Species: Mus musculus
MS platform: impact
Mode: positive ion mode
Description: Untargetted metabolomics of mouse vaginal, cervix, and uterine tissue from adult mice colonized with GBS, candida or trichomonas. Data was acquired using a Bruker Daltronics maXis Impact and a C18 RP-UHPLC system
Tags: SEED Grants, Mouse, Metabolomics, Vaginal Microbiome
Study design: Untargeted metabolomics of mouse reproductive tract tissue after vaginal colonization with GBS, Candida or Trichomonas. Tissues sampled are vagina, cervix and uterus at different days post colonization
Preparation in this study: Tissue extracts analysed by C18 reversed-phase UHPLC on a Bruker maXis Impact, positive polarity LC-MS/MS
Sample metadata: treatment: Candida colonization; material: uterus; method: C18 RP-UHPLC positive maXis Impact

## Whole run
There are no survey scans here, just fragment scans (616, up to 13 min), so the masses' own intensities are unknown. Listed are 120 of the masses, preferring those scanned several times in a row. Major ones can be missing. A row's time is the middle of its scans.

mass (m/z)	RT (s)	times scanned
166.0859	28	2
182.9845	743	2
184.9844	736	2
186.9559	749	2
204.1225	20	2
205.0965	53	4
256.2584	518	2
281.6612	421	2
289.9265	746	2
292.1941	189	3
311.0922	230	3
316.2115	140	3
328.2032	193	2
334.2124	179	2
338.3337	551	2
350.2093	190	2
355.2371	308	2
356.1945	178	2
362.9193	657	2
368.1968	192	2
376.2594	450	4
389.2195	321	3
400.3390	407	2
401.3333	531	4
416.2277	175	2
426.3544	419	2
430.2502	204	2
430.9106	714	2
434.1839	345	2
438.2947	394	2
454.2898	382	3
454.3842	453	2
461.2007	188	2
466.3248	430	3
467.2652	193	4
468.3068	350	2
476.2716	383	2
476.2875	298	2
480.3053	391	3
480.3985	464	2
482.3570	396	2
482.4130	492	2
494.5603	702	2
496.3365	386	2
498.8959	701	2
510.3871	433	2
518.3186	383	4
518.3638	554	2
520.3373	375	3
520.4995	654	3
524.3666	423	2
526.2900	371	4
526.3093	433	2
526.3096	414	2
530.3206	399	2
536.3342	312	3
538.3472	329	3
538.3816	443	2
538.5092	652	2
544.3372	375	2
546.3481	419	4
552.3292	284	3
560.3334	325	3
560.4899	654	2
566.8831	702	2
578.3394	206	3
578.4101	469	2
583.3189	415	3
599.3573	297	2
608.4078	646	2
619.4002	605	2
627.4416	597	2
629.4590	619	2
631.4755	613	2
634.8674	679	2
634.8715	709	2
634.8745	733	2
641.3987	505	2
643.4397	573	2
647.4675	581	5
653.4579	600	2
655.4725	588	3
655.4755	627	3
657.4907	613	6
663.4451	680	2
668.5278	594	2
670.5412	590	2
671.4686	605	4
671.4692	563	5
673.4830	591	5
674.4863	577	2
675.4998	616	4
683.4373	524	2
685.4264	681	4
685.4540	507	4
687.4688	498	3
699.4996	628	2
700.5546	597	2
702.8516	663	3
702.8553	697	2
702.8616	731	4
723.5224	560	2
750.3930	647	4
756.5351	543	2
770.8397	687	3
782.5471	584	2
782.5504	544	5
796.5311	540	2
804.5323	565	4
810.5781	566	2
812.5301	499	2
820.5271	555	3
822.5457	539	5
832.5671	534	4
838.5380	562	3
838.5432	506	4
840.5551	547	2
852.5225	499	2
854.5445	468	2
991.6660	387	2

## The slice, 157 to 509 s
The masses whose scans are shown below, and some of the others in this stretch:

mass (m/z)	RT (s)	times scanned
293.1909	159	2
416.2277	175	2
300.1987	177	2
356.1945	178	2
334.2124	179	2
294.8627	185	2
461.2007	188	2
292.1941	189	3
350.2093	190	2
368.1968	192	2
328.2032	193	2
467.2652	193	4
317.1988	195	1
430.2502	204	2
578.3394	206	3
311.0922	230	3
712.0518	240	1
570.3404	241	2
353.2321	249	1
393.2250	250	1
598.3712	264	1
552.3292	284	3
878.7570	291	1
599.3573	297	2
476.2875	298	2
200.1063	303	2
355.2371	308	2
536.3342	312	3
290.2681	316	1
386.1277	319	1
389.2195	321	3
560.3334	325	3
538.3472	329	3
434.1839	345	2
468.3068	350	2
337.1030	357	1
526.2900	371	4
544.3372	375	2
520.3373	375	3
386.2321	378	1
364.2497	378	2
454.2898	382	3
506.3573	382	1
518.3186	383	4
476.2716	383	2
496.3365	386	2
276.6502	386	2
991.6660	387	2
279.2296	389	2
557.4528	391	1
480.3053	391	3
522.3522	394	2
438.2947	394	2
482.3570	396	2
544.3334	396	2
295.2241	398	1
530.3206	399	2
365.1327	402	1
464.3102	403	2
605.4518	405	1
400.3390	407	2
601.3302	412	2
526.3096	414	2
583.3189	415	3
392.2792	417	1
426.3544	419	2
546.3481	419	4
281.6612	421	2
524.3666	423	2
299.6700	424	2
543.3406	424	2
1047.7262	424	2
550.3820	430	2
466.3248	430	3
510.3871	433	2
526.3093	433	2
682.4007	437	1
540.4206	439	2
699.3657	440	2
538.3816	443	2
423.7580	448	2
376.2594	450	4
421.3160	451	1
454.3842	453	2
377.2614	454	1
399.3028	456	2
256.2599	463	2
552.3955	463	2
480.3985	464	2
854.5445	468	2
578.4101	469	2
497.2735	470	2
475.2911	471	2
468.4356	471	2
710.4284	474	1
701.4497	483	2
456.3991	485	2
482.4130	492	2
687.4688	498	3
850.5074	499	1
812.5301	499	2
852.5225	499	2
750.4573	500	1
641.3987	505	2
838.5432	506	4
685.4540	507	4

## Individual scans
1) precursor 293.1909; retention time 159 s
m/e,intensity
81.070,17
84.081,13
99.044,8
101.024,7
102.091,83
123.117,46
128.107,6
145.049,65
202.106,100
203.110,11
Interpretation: Small ions: 128.107 C7H14NO+, 123.117 C9H15+, 81.070 C6H9+. Formula: undetermined. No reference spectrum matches.

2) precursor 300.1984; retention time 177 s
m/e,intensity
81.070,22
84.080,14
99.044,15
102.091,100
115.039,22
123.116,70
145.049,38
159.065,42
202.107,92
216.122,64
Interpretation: Probably not a sample metabolite as such: magnesium adduct ion, MgC12H31NO4Na+.

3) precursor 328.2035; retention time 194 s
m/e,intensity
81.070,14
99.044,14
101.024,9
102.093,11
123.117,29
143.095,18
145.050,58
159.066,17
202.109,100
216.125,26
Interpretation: Small ions: 123.117 C9H15+, 99.044 C5H7O2+, 81.070 C6H9+. Formula: undetermined. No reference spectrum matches.

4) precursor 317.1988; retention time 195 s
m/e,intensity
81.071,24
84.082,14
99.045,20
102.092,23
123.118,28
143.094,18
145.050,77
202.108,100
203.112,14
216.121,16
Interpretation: Small ions: 102.092 C5H12NO+. Formula: undetermined. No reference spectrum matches.

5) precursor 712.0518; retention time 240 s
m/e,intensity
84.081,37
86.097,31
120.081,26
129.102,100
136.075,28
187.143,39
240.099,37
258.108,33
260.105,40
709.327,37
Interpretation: Small ions: 136.075 C8H10NO+, 129.102 C6H13N2O+, 86.097 C5H12N+, 84.081 C5H10N+. Formula: undetermined. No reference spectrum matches.

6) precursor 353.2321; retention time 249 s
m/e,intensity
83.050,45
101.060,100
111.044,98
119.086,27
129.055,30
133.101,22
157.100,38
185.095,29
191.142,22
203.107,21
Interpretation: Best ion formula, uncertain: C20H33O5+.
Fragment ions:
  191.142: C13H19O+
  185.095: C13H13O+
  157.100: C12H13+
  133.101: C10H13+
  129.055: C6H9O3+
  119.086: C9H11+
  111.044: C6H7O2+
  101.060: C5H9O2+

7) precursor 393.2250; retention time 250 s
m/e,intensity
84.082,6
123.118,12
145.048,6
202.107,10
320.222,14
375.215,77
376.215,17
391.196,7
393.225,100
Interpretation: Losses from the precursor: H2O to 375.215. Ranked ion formulas (unconfirmed): C23H29N4O2+, score 0.47. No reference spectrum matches.

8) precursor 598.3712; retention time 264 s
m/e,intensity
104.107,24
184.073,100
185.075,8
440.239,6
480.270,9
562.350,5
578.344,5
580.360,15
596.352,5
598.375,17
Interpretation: Likely formula C28H56NO10P ([M+H]+, ion C28H57NO10P+).
Fragment ions:
  580.360: C28H55NO9P+ (loss of H2O)
  480.270: C22H43NO8P+
  440.239: C19H39NO8P+
  104.107: C5H14NO+

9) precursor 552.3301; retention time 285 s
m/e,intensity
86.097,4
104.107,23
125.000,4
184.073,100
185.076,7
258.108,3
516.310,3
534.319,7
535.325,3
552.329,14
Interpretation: Tentatively the lipid LPC 18:2;O2 (C26H50NO9P, [M+H]+).
Fragment ions:
  552.329: precursor
  104.107: C5H14NO+

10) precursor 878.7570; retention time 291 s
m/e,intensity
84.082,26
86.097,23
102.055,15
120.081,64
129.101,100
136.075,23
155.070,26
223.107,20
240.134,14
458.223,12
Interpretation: Small ions: 136.075 C8H10NO+, 120.081 C8H10N+, 102.055 C4H8NO2+, 86.097 C5H12N+. Formula: undetermined. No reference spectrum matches.

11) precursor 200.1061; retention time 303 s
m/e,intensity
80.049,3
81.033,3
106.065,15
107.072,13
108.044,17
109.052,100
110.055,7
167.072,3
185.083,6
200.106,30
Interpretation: Tentatively 3-(4-methylanilino)phenol, Cc1ccc(Nc2cccc(O)c2)cc1 or a related isomer (C13H13NO, [M+H]+). Class: Benzene and substituted derivatives.
Fragment ions:
  200.106: precursor
  108.044: C6H6NO+ (loss of C7H8)
  106.065: C7H8N+ (loss of C6H6O)

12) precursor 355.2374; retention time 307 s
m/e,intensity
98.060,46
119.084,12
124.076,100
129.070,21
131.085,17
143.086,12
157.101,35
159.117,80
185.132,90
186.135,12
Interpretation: Best ion formula, uncertain: C22H31N2O2+.
Fragment ions:
  185.132: C14H17+
  159.117: C12H15+
  157.101: C12H13+
  131.085: C10H11+
  124.076: C7H10NO+
  119.084: C9H11+
  98.060: C5H8NO+

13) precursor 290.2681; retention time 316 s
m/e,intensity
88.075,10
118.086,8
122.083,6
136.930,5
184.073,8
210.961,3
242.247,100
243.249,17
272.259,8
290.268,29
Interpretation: Best ion formula, uncertain: C16H36NO3+. This spectrum alone may not be enough to confirm it.
Fragment ions:
  290.268: precursor
  242.247: C15H32NO+ (loss of CH4O2)
  118.086: C5H12NO2+
  88.075: C4H10NO+
Possible structures for C16H35NO3 [M+H]+ (probability):
  N,N-bis(2-hydroxyethyl)dodecan-1-amine oxide, CCCCCCCCCCCC[N+]([O-])(CCO)CCO (34%)
  something else (66%)

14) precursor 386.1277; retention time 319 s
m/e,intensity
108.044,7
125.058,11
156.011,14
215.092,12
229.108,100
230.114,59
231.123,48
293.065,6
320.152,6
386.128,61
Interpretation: Small ions: 108.044 C6H6NO+. Ranked ion formulas (unconfirmed): C16H25N3O4PS+, score 0.17. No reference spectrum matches. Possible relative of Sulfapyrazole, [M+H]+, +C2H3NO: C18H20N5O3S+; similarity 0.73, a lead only.

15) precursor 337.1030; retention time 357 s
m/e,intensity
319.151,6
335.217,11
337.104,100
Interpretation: Composition C18H18NaO5+; not identified further. A better scan would help confirm this.

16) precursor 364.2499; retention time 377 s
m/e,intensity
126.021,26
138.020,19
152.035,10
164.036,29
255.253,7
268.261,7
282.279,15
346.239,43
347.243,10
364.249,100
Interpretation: Likely formula C18H37NO4S ([M+H]+, ion C18H38NO4S+). Class: Organic sulfonic acids and derivatives.
Fragment ions:
  364.249: precursor
  346.239: C18H36NO3S+ (loss of H2O)
  268.261: C17H34NO+ (loss of CH4O3S)
  164.036: C5H10NO3S+
  152.035: C4H10NO3S+
  138.020: C3H8NO3S+
  126.021: C2H8NO3S+
Possible structures for C18H37NO4S [M+H]+ (probability):
  CCCCCCCCCCCCCCC(=O)CNCCS(=O)(=O)O (in silico) (21%)
  something else (79%)

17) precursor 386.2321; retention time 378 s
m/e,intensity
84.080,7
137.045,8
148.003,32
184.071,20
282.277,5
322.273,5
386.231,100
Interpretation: Appears at about the same time as scan 16, and the two masses fit one molecule, C18H37NO4S, as [M+H]+ there and [M+Na]+ here. From this scan alone: Ranked ion formulas (unconfirmed): C20H36NO4S+, score 0.50; C23H32NO4+, score 0.15. Top candidate: [M+H]+ of C20H35NO4S. Assuming C20H36NO4S+: peaks explained: 322.273 C20H36NO2+, 282.277 C18H36NO+, 84.080 C5H10N+. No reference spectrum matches.

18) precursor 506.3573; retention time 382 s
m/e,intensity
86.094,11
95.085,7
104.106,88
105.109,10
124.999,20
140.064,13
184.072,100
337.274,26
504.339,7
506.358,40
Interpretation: Tentatively the lipid LPC O-18:2 (C26H52NO6P, [M+H]+).
Fragment ions:
  506.358: precursor
  124.999: C2H6O4P+
  104.106: C5H14NO+
  95.085: C7H11+

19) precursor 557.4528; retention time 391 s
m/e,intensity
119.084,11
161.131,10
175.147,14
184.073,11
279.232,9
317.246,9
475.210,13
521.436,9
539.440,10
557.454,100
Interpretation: Possibly a dimer of the ion at 279.232. Losses from the precursor: H2O to 539.440. Small ions: 161.131 C12H17+. Formula: undetermined. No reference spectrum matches.

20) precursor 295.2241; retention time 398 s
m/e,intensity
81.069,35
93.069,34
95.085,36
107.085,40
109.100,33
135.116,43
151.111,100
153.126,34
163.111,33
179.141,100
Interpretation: Likely formula C18H30O3 ([M+H]+, ion C18H31O3+).
Fragment ions:
  179.141: C12H19O+
  163.111: C11H15O+
  153.126: C10H17O+
  151.111: C10H15O+
  135.116: C10H15+
  109.100: C8H13+
  107.085: C8H11+
  95.085: C7H11+
  93.069: C7H9+
  81.069: C6H9+

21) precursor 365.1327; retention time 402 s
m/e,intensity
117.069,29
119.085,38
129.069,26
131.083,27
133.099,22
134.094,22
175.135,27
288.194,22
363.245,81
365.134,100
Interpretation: Best ion formula, uncertain: C20H22NaO5+. A better scan would help confirm this.
Fragment ions:
  365.134: precursor
  133.099: C10H13+
  129.069: C10H9+
  119.085: C9H11+
  117.069: C9H9+

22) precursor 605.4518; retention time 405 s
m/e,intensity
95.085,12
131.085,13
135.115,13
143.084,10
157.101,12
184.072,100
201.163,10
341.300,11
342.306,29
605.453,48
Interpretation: Small ions: 157.101 C12H13+, 143.084 C11H11+, 131.085 C10H11+, 95.085 C7H11+. Formula: undetermined. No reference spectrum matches.

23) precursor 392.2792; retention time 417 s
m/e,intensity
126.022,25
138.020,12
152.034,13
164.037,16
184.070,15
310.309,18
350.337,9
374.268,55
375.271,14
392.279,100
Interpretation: Likely formula C20H41NO4S ([M+H]+, ion C20H42NO4S+).
Fragment ions:
  392.279: precursor
  374.268: C20H40NO3S+ (loss of H2O)
  310.309: C20H40NO+ (loss of H2O3S)
  164.037: C5H10NO3S+
  138.020: C3H8NO3S+
  126.022: C2H8NO3S+
Possible structures for C20H41NO4S [M+H]+ (probability):
  CCCCCCCCCCCCCCCCC(=O)CNCCS(=O)(=O)O (in silico) (21%)
  something else (79%)

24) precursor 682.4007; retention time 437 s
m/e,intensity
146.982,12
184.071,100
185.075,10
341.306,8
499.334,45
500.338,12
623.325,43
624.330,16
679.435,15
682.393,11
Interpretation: Best ion formula, uncertain: C34H62NNaO9P+.
Fragment ions:
  682.393: precursor
  623.325: C31H53NaO9P+ (loss of C3H9N)

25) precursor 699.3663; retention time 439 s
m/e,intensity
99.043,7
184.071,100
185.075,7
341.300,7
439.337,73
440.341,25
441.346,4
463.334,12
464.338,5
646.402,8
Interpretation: Ranked ion formulas (unconfirmed): C37H56NaO11+, score 0.12. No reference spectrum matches.

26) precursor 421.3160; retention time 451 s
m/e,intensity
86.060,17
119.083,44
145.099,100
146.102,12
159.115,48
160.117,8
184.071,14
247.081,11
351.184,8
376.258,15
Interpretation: Losses from the precursor: C2H7N to 376.258. Small ions: 86.060 C4H8NO+. Formula: undetermined. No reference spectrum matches.

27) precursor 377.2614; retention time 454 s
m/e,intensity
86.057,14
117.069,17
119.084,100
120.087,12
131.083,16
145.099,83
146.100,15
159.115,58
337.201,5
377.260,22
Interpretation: Best ion formula, uncertain: C26H34NO+. The selected precursor is its M+1 isotope peak.

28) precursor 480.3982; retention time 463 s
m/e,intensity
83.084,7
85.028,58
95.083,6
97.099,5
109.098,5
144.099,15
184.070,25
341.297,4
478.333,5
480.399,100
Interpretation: Small ions: 97.099 C7H13+, 85.028 C4H5O2+, 83.084 C6H11+. Formula: undetermined. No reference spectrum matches.

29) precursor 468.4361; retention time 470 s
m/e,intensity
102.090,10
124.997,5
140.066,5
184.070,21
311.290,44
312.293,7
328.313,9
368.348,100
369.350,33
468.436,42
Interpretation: Tentatively CCCCCCCCCCCCCCCCCC(=O)OCCN1C(C)(C)CC(O)CC1(C)C or a related isomer (C29H57NO3, [M+H]+). Class: Fatty Acyls.
Fragment ions:
  468.436: precursor
  368.348: C23H46NO2+
  311.290: C20H39O2+
  102.090: C5H12NO+

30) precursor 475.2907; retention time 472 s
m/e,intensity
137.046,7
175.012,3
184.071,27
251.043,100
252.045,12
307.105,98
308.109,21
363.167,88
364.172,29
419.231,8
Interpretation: Tentatively bis(2,4-ditert-butylphenyl) hydrogen phosphate, CC(C)(C)c1ccc(OP(=O)(O)Oc2ccc(C(C)(C)C)cc2C(C)(C)C)c(C(C)(C)C)c1 (C28H43O4P, [M+H]+). Class: Organic phosphoric acids and derivatives.
Fragment ions:
  419.231: C24H36O4P+ (loss of C4H8)
  363.167: C20H28O4P+
  307.105: C16H20O4P+
  251.043: C12H12O4P+
Possible structures for C28H43O4P [M+H]+ (probability):
  bis(2,4-ditert-butylphenyl) hydrogen phosphate, CC(C)(C)c1ccc(OP(=O)(O)Oc2ccc(C(C)(C)C)cc2C(C)(C)C)c(C(C)(C)C)c1 (56%)
  something else (44%)

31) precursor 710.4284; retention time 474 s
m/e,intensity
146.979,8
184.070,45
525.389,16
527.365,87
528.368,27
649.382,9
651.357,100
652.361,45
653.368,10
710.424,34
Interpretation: Losses from the precursor: C3H9N to 651.357. Formula: undetermined. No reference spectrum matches.

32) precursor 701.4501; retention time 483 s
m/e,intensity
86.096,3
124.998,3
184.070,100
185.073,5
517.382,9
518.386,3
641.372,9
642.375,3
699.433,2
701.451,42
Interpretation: Best ion formula, uncertain: C35H68NNaO9P+. The selected precursor is its M+1 isotope peak.

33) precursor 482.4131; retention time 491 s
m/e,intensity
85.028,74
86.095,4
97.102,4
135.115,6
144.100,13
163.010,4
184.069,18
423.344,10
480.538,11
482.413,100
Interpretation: Best ion formula, uncertain: C29H56NO4+. Class: Fatty Acyls.
Fragment ions:
  482.413: precursor
  423.344: C26H47O4+ (loss of C3H9N)
  144.100: C7H14NO2+
  135.115: C10H15+
  86.095: C5H12N+
  85.028: C4H5O2+

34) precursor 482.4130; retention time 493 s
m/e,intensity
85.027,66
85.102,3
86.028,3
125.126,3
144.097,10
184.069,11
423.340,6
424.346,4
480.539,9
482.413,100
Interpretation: Best ion formula, uncertain: C29H56NO4+. Class: Fatty Acyls. A better scan would help confirm this.
Fragment ions:
  482.413: precursor
  423.340: C26H47O4+ (loss of C3H9N)
  85.102: C6H13+
  85.027: C4H5O2+

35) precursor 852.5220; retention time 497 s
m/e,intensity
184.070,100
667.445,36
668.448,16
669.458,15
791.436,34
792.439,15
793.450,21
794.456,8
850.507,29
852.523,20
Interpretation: Losses from the precursor: C3H9N to 793.450. Formula: undetermined. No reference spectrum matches.

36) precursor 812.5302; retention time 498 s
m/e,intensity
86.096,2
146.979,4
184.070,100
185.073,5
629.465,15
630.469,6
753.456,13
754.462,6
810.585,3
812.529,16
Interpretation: Best ion formula, uncertain: C42H80NNaO10P+. Class: Glycerophospholipids.
Fragment ions:
  812.529: precursor
  753.456: C39H71NaO10P+ (loss of C3H9N)

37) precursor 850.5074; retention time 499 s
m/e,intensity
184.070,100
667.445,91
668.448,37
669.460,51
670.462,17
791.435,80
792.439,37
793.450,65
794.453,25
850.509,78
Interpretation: Losses from the precursor: C3H9N to 791.435. Formula: undetermined. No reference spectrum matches.

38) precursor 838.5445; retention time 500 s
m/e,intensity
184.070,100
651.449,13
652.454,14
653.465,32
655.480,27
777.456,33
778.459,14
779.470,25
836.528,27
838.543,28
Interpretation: Losses from the precursor: C3H9N to 779.470. Formula: undetermined. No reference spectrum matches.

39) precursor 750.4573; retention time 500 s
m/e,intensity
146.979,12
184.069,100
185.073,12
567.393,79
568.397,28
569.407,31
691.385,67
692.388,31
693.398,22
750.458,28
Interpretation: Losses from the precursor: C3H9N to 691.385. Formula: undetermined. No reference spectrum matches.

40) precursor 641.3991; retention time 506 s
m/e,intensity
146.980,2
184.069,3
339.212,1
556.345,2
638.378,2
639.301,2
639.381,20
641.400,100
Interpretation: Best ion formula, uncertain: C36H58NaO8+. A better scan would help confirm this.

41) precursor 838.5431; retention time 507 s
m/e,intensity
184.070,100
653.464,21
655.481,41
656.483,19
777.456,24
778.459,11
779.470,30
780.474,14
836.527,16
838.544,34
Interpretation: Losses from the precursor: C3H9N to 779.470. Formula: undetermined. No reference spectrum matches.

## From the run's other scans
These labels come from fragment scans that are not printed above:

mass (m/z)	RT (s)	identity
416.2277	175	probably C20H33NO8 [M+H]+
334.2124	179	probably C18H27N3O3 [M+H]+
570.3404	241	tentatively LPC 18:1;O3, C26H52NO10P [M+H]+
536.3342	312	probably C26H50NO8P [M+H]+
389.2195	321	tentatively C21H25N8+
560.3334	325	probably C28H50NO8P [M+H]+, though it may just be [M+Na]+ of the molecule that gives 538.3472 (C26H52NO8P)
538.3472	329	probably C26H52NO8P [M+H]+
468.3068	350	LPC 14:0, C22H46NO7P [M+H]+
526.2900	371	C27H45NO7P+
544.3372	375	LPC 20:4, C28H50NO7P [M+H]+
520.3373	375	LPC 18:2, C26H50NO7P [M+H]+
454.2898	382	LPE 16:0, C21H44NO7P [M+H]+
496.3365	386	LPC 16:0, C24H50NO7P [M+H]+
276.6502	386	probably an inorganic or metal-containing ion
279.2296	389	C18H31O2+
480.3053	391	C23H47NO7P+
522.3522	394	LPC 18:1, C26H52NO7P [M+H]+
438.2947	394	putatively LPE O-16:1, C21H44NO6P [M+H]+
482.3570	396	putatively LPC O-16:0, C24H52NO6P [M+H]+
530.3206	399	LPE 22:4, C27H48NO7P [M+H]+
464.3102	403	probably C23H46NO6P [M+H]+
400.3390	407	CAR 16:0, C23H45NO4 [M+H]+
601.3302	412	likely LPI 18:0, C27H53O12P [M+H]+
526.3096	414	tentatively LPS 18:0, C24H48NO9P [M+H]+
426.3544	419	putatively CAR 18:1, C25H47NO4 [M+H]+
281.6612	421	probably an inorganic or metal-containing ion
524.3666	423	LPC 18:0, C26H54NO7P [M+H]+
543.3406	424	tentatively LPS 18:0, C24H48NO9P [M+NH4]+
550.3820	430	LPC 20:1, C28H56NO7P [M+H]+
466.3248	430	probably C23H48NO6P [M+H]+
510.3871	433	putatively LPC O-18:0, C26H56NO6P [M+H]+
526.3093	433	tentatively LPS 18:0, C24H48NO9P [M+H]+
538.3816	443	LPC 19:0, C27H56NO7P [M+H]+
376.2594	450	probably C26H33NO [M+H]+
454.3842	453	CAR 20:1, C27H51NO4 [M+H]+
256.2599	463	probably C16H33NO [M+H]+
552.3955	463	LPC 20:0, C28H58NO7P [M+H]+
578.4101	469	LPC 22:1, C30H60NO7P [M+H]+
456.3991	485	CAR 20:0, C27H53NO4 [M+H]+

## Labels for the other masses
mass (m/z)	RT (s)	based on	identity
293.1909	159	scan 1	not assigned
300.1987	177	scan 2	probably a magnesium adduct ion
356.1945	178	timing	probably [M+Na]+ of the molecule that gives 334.2124 (C18H27N3O3)
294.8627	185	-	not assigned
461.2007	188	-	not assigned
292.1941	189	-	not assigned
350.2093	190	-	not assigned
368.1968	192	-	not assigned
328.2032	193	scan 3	not assigned
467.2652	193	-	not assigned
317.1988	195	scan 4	not assigned
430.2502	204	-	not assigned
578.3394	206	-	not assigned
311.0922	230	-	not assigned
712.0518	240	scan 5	not assigned
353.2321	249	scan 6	tentatively C20H33O5+
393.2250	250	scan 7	not assigned
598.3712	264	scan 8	probably C28H56NO10P [M+H]+
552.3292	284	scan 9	tentatively LPC 18:2;O2, C26H50NO9P [M+H]+
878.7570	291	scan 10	not assigned
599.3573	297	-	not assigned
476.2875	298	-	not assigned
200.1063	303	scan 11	tentatively 3-(4-methylanilino)phenol or an isomer, C13H13NO [M+H]+
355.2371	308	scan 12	tentatively C22H31N2O2+
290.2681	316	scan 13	tentatively C16H36NO3+
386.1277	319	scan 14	not assigned
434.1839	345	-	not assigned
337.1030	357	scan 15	probably C18H18NaO5+
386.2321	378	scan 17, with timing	probably [M+Na]+ of the molecule that gives 364.2497 (C18H37NO4S)
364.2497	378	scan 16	probably C18H37NO4S [M+H]+
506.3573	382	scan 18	tentatively LPC O-18:2, C26H52NO6P [M+H]+
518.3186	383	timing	probably [M+Na]+ of the molecule that gives 496.3365 (LPC 16:0)
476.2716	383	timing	probably [M+Na]+ of the molecule that gives 454.2898 (LPE 16:0)
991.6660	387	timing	probably [2M+H]+ of the molecule that gives 496.3365 (LPC 16:0)
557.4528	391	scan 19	not assigned
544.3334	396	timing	probably [M+Na]+ of the molecule that gives 522.3522 (LPC 18:1)
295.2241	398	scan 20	probably C18H30O3 [M+H]+
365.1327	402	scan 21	tentatively C20H22NaO5+
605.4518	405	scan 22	not assigned
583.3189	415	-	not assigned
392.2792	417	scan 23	probably C20H41NO4S [M+H]+
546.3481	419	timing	probably [M+Na]+ of the molecule that gives 524.3666 (LPC 18:0)
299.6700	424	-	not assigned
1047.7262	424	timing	probably [2M+H]+ of the molecule that gives 524.3666 (LPC 18:0)
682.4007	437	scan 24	tentatively C34H62NNaO9P+
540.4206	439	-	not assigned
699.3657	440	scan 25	not assigned
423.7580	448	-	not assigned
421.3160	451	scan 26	not assigned
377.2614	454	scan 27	perhaps an isotope peak of C26H34NO+
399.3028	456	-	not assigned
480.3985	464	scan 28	not assigned
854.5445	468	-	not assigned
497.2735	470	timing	probably [M+Na]+ of the molecule that gives 475.2911 (C28H43O4P), usually a lab contaminant
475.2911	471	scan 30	tentatively bis(2,4-ditert-butylphenyl) hydrogen phosphate, C28H43O4P [M+H]+, usually a lab contaminant
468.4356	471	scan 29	tentatively CCCCCCCCCCCCCCCCCC(=O)OCCN1C(C)(C)CC(O)CC1(C)C or an isomer, C29H57NO3 [M+H]+, usually a lab contaminant
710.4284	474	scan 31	not assigned
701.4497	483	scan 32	perhaps an isotope peak of C35H68NNaO9P+
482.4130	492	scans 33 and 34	tentatively C29H56NO4+
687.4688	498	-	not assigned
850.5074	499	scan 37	not assigned
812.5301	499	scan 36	tentatively C42H80NNaO10P+
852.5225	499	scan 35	not assigned
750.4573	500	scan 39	not assigned
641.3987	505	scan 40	tentatively C36H58NaO8+
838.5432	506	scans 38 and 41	not assigned
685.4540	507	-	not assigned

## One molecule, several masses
- At 179 s, 2 masses probably come from one molecule, C18H27N3O3: 334.2124 [M+H]+ and 356.1945 [M+Na]+.
- At 378 s, 2 masses probably come from one molecule, C18H37NO4S: 364.2497 [M+H]+ and 386.2321 [M+Na]+.
- At 382 s, 2 masses probably come from one molecule, LPE 16:0 (C21H44NO7P): 454.2898 [M+H]+ and 476.2716 [M+Na]+.
- At 386 s, 3 masses probably come from one molecule, LPC 16:0 (C24H50NO7P): 496.3365 [M+H]+, 518.3186 [M+Na]+ and 991.6660 [2M+H]+.
- At 394 s, 2 masses probably come from one molecule, LPC 18:1 (C26H52NO7P): 522.3522 [M+H]+ and 544.3334 [M+Na]+.
- At 423 s, 3 masses probably come from one molecule, LPC 18:0 (C26H54NO7P): 524.3666 [M+H]+, 546.3481 [M+Na]+ and 1047.7262 [2M+H]+.
- At 471 s, 2 masses probably come from one molecule, tentatively bis(2,4-ditert-butylphenyl) hydrogen phosphate (C28H43O4P), usually a lab contaminant: 475.2911 [M+H]+ and 497.2735 [M+Na]+.